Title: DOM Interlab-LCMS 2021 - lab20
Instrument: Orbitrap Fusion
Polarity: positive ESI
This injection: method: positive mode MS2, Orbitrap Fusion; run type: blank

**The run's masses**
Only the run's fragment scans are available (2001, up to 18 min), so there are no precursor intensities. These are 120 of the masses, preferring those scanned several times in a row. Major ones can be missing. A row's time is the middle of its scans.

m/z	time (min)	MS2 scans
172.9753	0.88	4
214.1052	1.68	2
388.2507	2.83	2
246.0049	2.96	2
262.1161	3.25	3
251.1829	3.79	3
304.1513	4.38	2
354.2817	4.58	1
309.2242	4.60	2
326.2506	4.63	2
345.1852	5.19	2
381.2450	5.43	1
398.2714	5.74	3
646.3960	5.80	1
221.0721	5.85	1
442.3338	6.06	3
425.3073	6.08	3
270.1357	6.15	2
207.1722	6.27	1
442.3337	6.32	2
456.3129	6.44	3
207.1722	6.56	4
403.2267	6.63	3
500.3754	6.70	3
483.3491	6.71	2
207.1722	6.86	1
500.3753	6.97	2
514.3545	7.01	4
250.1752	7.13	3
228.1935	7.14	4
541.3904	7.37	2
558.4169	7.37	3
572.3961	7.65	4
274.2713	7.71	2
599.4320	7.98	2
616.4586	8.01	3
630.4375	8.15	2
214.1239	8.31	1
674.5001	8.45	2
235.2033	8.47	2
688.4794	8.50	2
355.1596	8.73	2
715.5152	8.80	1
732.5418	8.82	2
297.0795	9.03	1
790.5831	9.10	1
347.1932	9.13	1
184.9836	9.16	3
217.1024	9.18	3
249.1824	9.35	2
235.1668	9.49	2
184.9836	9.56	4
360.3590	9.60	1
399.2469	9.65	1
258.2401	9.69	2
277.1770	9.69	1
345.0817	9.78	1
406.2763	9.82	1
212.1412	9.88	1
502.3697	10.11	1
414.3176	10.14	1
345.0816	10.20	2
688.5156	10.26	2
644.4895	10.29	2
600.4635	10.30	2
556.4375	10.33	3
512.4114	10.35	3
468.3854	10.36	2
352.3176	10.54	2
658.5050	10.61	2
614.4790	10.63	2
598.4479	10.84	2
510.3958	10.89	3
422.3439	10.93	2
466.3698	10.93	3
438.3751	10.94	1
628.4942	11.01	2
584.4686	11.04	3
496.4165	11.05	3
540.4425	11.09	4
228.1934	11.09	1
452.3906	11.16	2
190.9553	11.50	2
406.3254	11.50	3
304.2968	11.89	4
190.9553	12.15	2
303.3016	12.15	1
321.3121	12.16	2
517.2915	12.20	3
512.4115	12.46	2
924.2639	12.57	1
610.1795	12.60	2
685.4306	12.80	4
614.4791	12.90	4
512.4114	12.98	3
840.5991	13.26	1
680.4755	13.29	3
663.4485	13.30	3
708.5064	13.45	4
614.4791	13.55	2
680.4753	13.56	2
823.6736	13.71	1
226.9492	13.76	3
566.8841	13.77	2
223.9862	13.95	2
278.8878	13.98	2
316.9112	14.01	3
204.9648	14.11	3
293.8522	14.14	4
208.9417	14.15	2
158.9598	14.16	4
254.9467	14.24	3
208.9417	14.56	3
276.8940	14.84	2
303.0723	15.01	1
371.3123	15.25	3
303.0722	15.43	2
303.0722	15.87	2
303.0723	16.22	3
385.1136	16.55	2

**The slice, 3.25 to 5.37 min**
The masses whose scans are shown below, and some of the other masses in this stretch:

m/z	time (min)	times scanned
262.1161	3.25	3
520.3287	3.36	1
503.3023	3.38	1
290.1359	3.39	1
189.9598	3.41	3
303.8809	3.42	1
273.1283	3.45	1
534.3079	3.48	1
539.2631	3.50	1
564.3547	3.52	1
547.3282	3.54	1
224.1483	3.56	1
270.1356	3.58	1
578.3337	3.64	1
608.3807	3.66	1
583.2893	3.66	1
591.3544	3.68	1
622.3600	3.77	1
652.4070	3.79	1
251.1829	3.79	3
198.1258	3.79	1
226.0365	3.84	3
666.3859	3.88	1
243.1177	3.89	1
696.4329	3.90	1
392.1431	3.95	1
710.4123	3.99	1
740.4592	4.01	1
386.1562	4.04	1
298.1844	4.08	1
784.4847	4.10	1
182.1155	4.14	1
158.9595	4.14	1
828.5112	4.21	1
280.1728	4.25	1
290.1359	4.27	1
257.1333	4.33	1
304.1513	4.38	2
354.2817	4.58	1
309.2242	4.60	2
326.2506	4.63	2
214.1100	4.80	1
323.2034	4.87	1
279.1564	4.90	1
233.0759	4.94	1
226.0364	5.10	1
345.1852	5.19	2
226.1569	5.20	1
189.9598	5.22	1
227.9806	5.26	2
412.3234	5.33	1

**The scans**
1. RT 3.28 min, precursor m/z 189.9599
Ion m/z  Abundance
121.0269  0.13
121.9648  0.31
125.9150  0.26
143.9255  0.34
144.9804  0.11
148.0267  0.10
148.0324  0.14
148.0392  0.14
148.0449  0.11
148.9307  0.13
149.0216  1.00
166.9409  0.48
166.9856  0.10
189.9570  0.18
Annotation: Reads as inorganic or metal-containing ion.

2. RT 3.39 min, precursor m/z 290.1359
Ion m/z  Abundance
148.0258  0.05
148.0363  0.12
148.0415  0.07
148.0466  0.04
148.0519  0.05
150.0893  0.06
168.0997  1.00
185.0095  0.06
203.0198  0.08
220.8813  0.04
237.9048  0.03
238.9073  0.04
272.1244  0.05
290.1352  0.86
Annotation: Tentatively Benzoylecgonine, CN1C2CCC1C(C(=O)O)C(OC(=O)c1ccccc1)C2 or a related isomer (C16H19NO4, [M+H]+). Likely class: Benzene and substituted derivatives.
Peaks: 150.0893 = C9H12NO+ | 168.0997 = C9H14NO2+ | 272.1244 = C16H18NO3+ loss of H2O | 290.1352 = precursor

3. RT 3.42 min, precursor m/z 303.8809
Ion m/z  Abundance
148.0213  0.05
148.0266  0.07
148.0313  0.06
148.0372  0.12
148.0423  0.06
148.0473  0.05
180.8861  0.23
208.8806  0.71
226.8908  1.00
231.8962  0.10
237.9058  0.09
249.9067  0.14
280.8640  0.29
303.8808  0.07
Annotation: Reads as inorganic or metal-containing ion.

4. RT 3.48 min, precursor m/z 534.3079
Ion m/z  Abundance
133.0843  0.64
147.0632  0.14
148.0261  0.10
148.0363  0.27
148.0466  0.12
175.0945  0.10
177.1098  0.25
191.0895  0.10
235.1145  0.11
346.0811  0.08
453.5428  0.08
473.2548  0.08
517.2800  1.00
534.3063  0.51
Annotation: Mass differences fit NH3 to 517.2800. Fragments with one fitting formula: 147.0632 C6H11O4+, 133.0843 C6H13O3+. Possible markers: 133.0843 (polyethylene glycol unit). No confident formula. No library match.

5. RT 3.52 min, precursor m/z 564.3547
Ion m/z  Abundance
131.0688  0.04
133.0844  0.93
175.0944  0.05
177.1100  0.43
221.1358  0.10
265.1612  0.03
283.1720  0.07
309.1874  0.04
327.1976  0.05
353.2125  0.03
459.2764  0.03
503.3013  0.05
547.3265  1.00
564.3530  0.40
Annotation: [M+NH4]+ of C24H50O13: dodecaethylene glycol, OCCOCCOCCOCCOCCOCCOCCOCCOCCOCCOCCOCCO. Likely class: Organooxygen compounds.
Peaks: 131.0688 = C6H11O3+ | 133.0844 = C6H13O3+ (*CCOCCOCCO) | 175.0944 = C8H15O4+ | 177.1100 = C8H17O4+ (*CCOCCOCCOCCO) | 221.1358 = C10H21O5+ (*CCOCCOCCOCCOCCO) | 283.1720 = C12H27O7+ (*OCCOCCOCCOCCOCCOCCO) | 327.1976 = C14H31O8+ (*OCCOCCOCCOCCOCCOCCOCCO) | 503.3013 = C22H47O12+ (*OCCOCCOCCOCCOCCOCCOCCOCCOCCOCCOCCO) | 547.3265 = C24H51O13+ loss of NH3 | 564.3530 = precursor
Possible structures for C24H50O13 [M+NH4]+ (probability): dodecaethylene glycol, OCCOCCOCCOCCOCCOCCOCCOCCOCCOCCOCCOCCO 94% | something else 6%

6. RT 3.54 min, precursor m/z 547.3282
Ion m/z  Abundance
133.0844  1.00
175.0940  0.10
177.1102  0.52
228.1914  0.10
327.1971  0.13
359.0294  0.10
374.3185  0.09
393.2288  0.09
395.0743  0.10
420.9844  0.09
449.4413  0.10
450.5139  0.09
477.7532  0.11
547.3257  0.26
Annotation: Elutes with scan 5, and together they fit one molecule, C24H50O13, as [M+NH4]+ there and [M+H]+ here. [M+H]+ of C24H50O13, probably dodecaethylene glycol, OCCOCCOCCOCCOCCOCCOCCOCCOCCOCCOCCOCCO.
Peaks: 133.0844 = C6H13O3+ (*CCOCCOCCO) | 175.0940 = C8H15O4+ | 177.1102 = C8H17O4+ (*CCOCCOCCOCCO) | 327.1971 = C14H31O8+ (*OCCOCCOCCOCCOCCOCCOCCO) | 547.3257 = precursor
Possible structures for C24H50O13 [M+H]+ (probability): dodecaethylene glycol, OCCOCCOCCOCCOCCOCCOCCOCCOCCOCCOCCOCCO 77% | something else 23%

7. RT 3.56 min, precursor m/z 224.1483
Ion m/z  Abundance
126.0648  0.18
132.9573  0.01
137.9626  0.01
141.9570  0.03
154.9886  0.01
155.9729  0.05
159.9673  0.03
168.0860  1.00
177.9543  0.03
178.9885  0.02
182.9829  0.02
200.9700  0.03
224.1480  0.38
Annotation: Ion C10H18N5O+, likely [M+H]+ of C10H17N5O; structure open. Likely class: Triazines.
Peaks: 126.0648 = C5H8N3O+ loss of C5H10N2 | 168.0860 = C6H10N5O+ loss of C4H8 | 224.1480 = precursor
Possible structures for C10H17N5O [M+H]+ (probability): CC(C)(C)Nc1nc(NC2CC2)nc(=O)[nH]1 33% | C=CCOc1nc(N)nc(NC(C)(C)C)n1 (in silico) 10% | something else 57%

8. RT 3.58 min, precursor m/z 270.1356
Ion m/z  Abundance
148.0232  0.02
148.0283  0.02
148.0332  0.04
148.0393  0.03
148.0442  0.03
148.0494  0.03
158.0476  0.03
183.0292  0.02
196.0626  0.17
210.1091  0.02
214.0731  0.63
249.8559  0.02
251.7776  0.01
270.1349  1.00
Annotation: Ion C11H20N5OS+, likely [M+H]+ of C11H19N5OS; structure open.
Peaks: 196.0626 = C7H10N5S+ loss of C4H10O | 214.0731 = C7H12N5OS+ loss of C4H8 | 270.1349 = precursor

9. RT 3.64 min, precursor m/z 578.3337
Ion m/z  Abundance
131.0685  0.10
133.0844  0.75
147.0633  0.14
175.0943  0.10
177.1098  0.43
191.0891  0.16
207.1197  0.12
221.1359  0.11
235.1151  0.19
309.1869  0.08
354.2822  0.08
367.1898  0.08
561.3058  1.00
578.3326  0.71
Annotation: Mass differences fit NH3 to 561.3058. Fragments with one fitting formula: 147.0633 C6H11O4+, 133.0844 C6H13O3+, 131.0685 C6H11O3+. Possible markers: 133.0844 (polyethylene glycol unit). Candidate ion formulas, none certain: C24H52NO14+, score 0.28. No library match.

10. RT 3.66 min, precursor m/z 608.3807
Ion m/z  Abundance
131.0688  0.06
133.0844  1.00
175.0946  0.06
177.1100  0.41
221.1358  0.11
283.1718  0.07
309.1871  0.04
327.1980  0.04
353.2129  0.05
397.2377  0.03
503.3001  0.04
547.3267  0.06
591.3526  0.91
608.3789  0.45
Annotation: [M+NH4]+ of C26H54O14, probably HO-PEG13-OH, OCCOCCOCCOCCOCCOCCOCCOCCOCCOCCOCCOCCOCCO. Likely class: Organooxygen compounds.
Peaks: 131.0688 = C6H11O3+ | 133.0844 = C6H13O3+ (*CCOCCOCCO) | 175.0946 = C8H15O4+ | 177.1100 = C8H17O4+ (*CCOCCOCCOCCO) | 221.1358 = C10H21O5+ (*CCOCCOCCOCCOCCO) | 283.1718 = C12H27O7+ (*OCCOCCOCCOCCOCCOCCO) | 327.1980 = C14H31O8+ (*OCCOCCOCCOCCOCCOCCOCCO) | 547.3267 = C24H51O13+ (*OCCOCCOCCOCCOCCOCCOCCOCCOCCOCCOCCOCCO) | 591.3526 = C26H55O14+ loss of NH3 | 608.3789 = precursor
Possible structures for C26H54O14 [M+NH4]+ (probability): HO-PEG13-OH, OCCOCCOCCOCCOCCOCCOCCOCCOCCOCCOCCOCCOCCO 83% | something else 17%

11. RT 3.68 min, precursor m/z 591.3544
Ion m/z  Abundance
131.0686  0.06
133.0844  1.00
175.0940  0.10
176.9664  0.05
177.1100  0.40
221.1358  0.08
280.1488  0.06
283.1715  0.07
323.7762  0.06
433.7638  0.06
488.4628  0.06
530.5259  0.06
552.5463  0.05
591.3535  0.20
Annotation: Comes out with scan 10, and the two masses fit one molecule, C26H54O14, as [M+NH4]+ there and [M+H]+ here. Tentatively HO-PEG13-OH, OCCOCCOCCOCCOCCOCCOCCOCCOCCOCCOCCOCCOCCO (C26H54O14, [M+H]+). Likely class: Organooxygen compounds.
Peaks: 131.0686 = C6H11O3+ | 133.0844 = C6H13O3+ | 175.0940 = C8H15O4+ | 177.1100 = C8H17O4+ | 221.1358 = C10H21O5+ | 283.1715 = C12H27O7+ | 591.3535 = precursor
Possible structures for C26H54O14 [M+H]+ (probability): HO-PEG13-OH, OCCOCCOCCOCCOCCOCCOCCOCCOCCOCCOCCOCCOCCO 57% | something else 43%

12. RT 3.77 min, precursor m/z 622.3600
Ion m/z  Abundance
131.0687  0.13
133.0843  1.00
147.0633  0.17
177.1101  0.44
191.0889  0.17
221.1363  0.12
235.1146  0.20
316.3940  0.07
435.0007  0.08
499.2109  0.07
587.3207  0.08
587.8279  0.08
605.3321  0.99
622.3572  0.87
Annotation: Mass differences fit NH3 to 605.3321. Fragments with one fitting formula: 147.0633 C6H11O4+, 133.0843 C6H13O3+, 131.0687 C6H11O3+. Possible markers: 133.0843 (polyethylene glycol unit). Candidate ion formulas, none certain: C26H56NO15+, score 0.16. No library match. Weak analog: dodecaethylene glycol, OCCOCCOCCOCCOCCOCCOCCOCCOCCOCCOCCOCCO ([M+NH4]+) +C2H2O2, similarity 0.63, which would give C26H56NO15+.

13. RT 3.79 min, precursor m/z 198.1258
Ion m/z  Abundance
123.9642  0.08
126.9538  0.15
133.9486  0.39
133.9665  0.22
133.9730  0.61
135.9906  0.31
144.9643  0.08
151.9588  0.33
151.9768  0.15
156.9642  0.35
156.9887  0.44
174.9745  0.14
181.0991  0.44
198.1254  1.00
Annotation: Best ion formula, uncertain: C14H16N+. Some main peaks are unassigned, so the spectrum may be mixed.

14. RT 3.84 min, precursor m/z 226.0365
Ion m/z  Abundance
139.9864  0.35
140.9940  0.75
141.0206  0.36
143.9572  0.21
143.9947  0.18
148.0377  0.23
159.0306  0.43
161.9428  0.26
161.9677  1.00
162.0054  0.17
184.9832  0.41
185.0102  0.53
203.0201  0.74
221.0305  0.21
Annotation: Reads as metal adduct ion.

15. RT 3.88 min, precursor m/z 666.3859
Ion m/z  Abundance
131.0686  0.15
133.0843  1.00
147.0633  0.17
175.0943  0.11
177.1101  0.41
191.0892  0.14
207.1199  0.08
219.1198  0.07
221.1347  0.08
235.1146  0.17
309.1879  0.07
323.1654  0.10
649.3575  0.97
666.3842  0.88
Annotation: Mass differences fit NH3 to 649.3575. Fragments with one fitting formula: 147.0633 C6H11O4+, 133.0843 C6H13O3+, 131.0686 C6H11O3+. Possible markers: 133.0843 (polyethylene glycol unit). Candidate ion formulas, none certain: C32H57N3NaO10+, score 0.21. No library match.

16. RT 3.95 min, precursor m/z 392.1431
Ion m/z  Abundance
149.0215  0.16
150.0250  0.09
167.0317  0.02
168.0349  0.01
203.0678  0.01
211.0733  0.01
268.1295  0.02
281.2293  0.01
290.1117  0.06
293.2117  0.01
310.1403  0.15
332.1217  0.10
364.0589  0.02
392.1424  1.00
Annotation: [M+Na]+ of C21H23NO5, probably Diacetylmorphine (Heroin), CC(=O)Oc1ccc2c3c1OC1C(OC(C)=O)C=CC4C(C2)N(C)CCC341. Likely class: Morphinans.
Peaks: 149.0215 = C8H5O3+ | 167.0317 = C8H7O4+ | 203.0678 = C12H11O3+ | 211.0733 = C14H11O2+ | 268.1295 = C17H18NO2+ | 290.1117 = C17H17NNaO2+ | 310.1403 = C19H20NO3+ loss of C2H3NaO2 | 332.1217 = C19H19NNaO3+ loss of C2H4O2 | 392.1424 = precursor
Possible structures for C21H23NO5 [M+Na]+ (probability): Diacetylmorphine (Heroin), CC(=O)Oc1ccc2c3c1OC1C(OC(C)=O)C=CC4C(C2)N(C)CCC341 75% | COc1ccc2c3c1OC1C(OC(C)=O)=CCC4C(C2)N(C(C)=O)CCC314 7% | CC(=O)OC12CCC(=O)C3Oc4c(C)ccc5c4C31CCN(C(C)=O)C2C5 4% | something else 14%

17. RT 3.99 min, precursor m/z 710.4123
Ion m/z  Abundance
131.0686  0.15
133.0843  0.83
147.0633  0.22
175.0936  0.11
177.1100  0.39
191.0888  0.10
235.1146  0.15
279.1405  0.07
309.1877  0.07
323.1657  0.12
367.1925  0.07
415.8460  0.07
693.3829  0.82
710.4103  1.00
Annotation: Fragments with one fitting formula: 147.0633 C6H11O4+, 133.0843 C6H13O3+, 131.0686 C6H11O3+. Possible markers: 133.0843 (polyethylene glycol unit). No confident formula. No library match.

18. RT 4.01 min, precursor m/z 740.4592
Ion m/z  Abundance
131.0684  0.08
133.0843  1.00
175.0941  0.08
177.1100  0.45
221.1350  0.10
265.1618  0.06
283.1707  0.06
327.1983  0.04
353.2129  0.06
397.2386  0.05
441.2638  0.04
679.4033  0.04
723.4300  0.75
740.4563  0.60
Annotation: Likely HO-PEG16-OH, OCCOCCOCCOCCOCCOCCOCCOCCOCCOCCOCCOCCOCCOCCOCCOCCO or a close isomer (C32H66O17, [M+NH4]+).
Peaks: 131.0684 = C6H11O3+ | 133.0843 = C6H13O3+ | 175.0941 = C8H15O4+ | 177.1100 = C8H17O4+ | 221.1350 = C10H21O5+ | 265.1618 = C12H25O6+ | 353.2129 = C16H33O8+ | 397.2386 = C18H37O9+ | 679.4033 = C30H63O16+ loss of C2H7NO | 723.4300 = C32H67O17+ loss of NH3 | 740.4563 = precursor
Possible structures for C32H66O17 [M+NH4]+ (probability): HO-PEG16-OH, OCCOCCOCCOCCOCCOCCOCCOCCOCCOCCOCCOCCOCCOCCOCCOCCO 47% | CCOC(O)COCCOCCOCCOCCOCCOCCOCCOCCOCCOCCOCCOCCOCCOCCO 5% | something else 48%

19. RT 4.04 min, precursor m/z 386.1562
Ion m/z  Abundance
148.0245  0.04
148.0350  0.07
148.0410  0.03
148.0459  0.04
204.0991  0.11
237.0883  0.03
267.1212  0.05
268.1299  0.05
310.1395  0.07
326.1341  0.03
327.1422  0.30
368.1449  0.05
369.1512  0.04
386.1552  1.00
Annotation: Ion C21H24NO6+, likely [M+H]+ of C21H23NO6; structure open. Likely class: Morphinans.
Peaks: 204.0991 = C12H14NO2+ | 237.0883 = C16H13O2+ | 268.1299 = C17H18NO2+ | 310.1395 = C19H20NO3+ loss of C2H4O3 | 326.1341 = C19H20NO4+ loss of C2H4O2 | 327.1422 = C19H21NO4+• | 368.1449 = C21H22NO5+ loss of H2O | 386.1552 = precursor

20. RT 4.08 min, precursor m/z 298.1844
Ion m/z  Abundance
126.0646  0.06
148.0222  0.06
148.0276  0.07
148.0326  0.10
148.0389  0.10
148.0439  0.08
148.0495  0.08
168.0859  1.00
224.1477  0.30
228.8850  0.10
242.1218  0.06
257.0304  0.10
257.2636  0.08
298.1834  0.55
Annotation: Fragments with one fitting formula: 168.0859 C6H10N5O+, 126.0646 C5H8N3O+. Candidate ion formulas, none certain: C13H24N5O3+, score 0.09. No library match.

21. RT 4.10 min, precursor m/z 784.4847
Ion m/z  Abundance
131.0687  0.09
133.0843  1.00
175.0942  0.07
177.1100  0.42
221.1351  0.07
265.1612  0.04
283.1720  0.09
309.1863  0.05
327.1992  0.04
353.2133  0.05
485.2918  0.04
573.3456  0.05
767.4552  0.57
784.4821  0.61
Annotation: Likely HO-PEG17-OH, OCCOCCOCCOCCOCCOCCOCCOCCOCCOCCOCCOCCOCCOCCOCCOCCOCCO or a close isomer (C34H70O18, [M+NH4]+). Likely class: Organooxygen compounds.
Peaks: 131.0687 = C6H11O3+ | 133.0843 = C6H13O3+ | 175.0942 = C8H15O4+ | 177.1100 = C8H17O4+ | 221.1351 = C10H21O5+ | 265.1612 = C12H25O6+ | 283.1720 = C12H27O7+ | 309.1863 = C14H29O7+ | 353.2133 = C16H33O8+ | 767.4552 = C34H71O18+ loss of NH3 | 784.4821 = precursor
Possible structures for C34H70O18 [M+NH4]+ (probability): HO-PEG17-OH, OCCOCCOCCOCCOCCOCCOCCOCCOCCOCCOCCOCCOCCOCCOCCOCCOCCO 33% | something else 67%

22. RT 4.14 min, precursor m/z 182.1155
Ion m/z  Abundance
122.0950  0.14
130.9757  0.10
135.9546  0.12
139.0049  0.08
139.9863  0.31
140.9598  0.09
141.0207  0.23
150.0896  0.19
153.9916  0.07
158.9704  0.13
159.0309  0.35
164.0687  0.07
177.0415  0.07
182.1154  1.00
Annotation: Best ion formula, uncertain: C10H16NO2+.

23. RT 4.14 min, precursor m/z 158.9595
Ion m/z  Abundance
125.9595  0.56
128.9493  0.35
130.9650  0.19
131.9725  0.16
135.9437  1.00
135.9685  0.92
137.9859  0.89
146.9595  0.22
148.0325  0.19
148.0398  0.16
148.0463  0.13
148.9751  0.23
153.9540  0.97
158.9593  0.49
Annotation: Reads as inorganic or metal-containing ion.

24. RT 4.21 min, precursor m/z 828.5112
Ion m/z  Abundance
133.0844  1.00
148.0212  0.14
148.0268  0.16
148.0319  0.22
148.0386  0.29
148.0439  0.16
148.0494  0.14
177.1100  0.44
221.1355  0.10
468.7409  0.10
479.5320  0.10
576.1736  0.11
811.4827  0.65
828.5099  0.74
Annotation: Mass differences fit NH3 to 811.4827. Fragments with one fitting formula: 133.0844 C6H13O3+. Possible markers: 133.0844 (polyethylene glycol unit). No confident formula. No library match.

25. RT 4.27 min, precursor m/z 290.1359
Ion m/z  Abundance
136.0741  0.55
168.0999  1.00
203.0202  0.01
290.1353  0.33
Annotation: Tentatively Norcocaine, COC(=O)C1C2CCC(CC1OC(=O)c1ccccc1)N2 or a related isomer (C16H19NO4, [M+H]+).
Peaks: 136.0741 = C8H10NO+ | 168.0999 = C9H14NO2+ | 290.1353 = precursor
Possible structures for C16H19NO4 [M+H]+ (probability): Norcocaine, COC(=O)C1C2CCC(CC1OC(=O)c1ccccc1)N2 41% | Benzoylecgonine, CN1C2CCC1C(C(=O)O)C(OC(=O)c1ccccc1)C2 7% | something else 52%

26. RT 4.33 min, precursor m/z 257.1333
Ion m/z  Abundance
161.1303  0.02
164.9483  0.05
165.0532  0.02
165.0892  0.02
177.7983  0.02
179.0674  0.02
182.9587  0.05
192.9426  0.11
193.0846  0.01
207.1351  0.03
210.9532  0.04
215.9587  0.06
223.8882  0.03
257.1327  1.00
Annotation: No confident formula. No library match.

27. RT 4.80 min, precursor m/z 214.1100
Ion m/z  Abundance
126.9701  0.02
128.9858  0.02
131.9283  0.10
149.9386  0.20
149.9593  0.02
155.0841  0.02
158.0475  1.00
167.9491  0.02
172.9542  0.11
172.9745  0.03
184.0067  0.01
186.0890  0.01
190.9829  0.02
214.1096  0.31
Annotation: Tentatively CSc1nc(N)nc(NC(C)(C)C)n1 or a related isomer (C8H15N5S, [M+H]+). Likely class: Triazines.
Possible structures for C8H15N5S [M+H]+ (probability): CSc1nc(N)nc(NC(C)(C)C)n1 47% | something else 53%

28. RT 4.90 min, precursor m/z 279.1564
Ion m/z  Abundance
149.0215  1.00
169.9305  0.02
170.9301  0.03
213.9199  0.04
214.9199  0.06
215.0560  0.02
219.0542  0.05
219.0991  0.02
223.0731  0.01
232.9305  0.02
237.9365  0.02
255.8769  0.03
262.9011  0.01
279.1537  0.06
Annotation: Ion C16H23O4+, likely [M+H]+ of C16H22O4; structure open. Likely class: Benzene and substituted derivatives.
Peaks: 149.0215 = C8H5O3+ | 279.1537 = precursor
Possible structures for C16H22O4 [M+H]+ (probability): Dibutyl phthalate, CCCCOC(=O)c1ccccc1C(=O)OCCCC 13% | Diisobutyl phthalate, CC(C)COC(=O)c1ccccc1C(=O)OCC(C)C 8% | Octyl hydrogen phthalate, CCCCCCCCOC(=O)c1ccccc1C(=O)O 7% | something else 72%

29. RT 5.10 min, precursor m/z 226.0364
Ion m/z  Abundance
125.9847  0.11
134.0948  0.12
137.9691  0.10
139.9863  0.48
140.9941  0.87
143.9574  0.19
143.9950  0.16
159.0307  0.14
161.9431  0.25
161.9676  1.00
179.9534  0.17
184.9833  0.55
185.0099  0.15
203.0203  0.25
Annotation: Reads as metal adduct ion.

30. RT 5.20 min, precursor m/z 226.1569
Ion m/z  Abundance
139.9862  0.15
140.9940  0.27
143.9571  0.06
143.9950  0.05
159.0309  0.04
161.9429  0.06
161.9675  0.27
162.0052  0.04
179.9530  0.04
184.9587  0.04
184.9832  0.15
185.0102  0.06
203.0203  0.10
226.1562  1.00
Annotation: No confident formula. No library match.

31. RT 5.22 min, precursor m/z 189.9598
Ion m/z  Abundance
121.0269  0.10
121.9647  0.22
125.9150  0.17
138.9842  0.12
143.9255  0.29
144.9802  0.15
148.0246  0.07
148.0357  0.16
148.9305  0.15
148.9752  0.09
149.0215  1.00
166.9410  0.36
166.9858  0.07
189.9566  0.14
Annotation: Reads as inorganic or metal-containing ion.

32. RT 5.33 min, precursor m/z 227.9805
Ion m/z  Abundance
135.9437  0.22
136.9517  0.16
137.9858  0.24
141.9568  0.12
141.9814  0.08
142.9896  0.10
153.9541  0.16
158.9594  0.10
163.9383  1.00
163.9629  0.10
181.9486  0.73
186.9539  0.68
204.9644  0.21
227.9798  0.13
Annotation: Reads as inorganic or metal-containing ion.

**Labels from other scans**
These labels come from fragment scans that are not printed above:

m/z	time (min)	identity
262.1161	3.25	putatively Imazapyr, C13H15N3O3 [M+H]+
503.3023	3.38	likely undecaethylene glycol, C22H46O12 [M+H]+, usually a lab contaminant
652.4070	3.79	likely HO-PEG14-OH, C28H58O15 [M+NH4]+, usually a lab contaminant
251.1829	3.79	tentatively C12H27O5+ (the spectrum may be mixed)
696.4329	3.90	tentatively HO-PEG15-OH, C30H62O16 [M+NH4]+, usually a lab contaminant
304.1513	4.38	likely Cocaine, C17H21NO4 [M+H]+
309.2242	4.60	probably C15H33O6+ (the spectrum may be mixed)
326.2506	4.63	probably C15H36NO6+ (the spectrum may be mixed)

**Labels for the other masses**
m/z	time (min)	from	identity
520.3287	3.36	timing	probably [M+NH4]+ of the molecule that gives 503.3023 (likely undecaethylene glycol), usually a lab contaminant
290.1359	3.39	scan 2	tentatively Benzoylecgonine or an isomer, C16H19NO4 [M+H]+
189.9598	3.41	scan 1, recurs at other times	probably an inorganic or metal-containing ion (perhaps background, or a peak's tail)
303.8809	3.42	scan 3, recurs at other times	probably an inorganic or metal-containing ion (perhaps background, or a peak's tail)
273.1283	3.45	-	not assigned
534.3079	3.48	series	likely a PEG-type polymer or detergent, in a series with steps of C2H4O
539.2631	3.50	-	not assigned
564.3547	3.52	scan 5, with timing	probably [M+NH4]+ of the molecule that gives 547.3282 (likely dodecaethylene glycol), usually a lab contaminant
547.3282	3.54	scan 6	likely dodecaethylene glycol, C24H50O13 [M+H]+, usually a lab contaminant
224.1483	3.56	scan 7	probably C10H17N5O [M+H]+
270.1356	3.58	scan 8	probably C11H19N5OS [M+H]+
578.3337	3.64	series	likely a PEG-type polymer or detergent, in a series with steps of C2H4O
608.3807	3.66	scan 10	likely HO-PEG13-OH, C26H54O14 [M+NH4]+, usually a lab contaminant
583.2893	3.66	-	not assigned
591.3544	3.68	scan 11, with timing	probably [M+H]+ of the molecule that gives 608.3807 (likely HO-PEG13-OH), usually a lab contaminant
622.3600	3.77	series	likely a PEG-type polymer or detergent, in a series with steps of C2H4O
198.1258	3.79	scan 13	tentatively C14H16N+ (the spectrum may be mixed)
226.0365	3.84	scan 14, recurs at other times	probably a metal adduct ion (perhaps background, or a peak's tail)
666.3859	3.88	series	likely a PEG-type polymer or detergent, in a series with steps of C2H4O
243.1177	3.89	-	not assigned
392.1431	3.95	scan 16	likely Diacetylmorphine (Heroin), C21H23NO5 [M+Na]+
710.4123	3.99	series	likely a PEG-type polymer or detergent, in a series with steps of C2H4O
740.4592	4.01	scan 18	likely HO-PEG16-OH or an isomer, C32H66O17 [M+NH4]+, usually a lab contaminant
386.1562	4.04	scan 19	probably C21H23NO6 [M+H]+
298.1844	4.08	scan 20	not assigned
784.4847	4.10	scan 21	likely HO-PEG17-OH or an isomer, C34H70O18 [M+NH4]+, usually a lab contaminant
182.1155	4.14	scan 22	tentatively C10H16NO2+
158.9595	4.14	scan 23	probably an inorganic or metal-containing ion
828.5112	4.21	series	likely a PEG-type polymer or detergent, in a series with steps of C2H4O
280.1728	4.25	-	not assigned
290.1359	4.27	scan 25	tentatively Norcocaine or an isomer, C16H19NO4 [M+H]+
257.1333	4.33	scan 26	not assigned
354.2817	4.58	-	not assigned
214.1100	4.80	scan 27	tentatively CSc1nc(N)nc(NC(C)(C)C)n1 or an isomer, C8H15N5S [M+H]+
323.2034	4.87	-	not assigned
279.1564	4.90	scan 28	probably C16H22O4 [M+H]+
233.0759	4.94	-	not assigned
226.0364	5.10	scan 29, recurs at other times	probably a metal adduct ion (perhaps background, or a peak's tail)
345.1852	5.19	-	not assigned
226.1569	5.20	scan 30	not assigned
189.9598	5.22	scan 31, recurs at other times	probably an inorganic or metal-containing ion (perhaps background, or a peak's tail)
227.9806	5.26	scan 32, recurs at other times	probably an inorganic or metal-containing ion (perhaps background, or a peak's tail)
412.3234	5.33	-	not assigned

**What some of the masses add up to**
- At 3.38 min, 2 masses probably come from one molecule, likely undecaethylene glycol (C22H46O12), usually a lab contaminant: 503.3023 [M+H]+ and 520.3287 [M+NH4]+.
- At 3.54 min, 2 masses probably come from one molecule, likely dodecaethylene glycol (C24H50O13), usually a lab contaminant: 547.3282 [M+H]+ and 564.3547 [M+NH4]+.
- At 3.66 min, 2 masses probably come from one molecule, likely HO-PEG13-OH (C26H54O14), usually a lab contaminant: 608.3807 [M+NH4]+ and 591.3544 [M+H]+.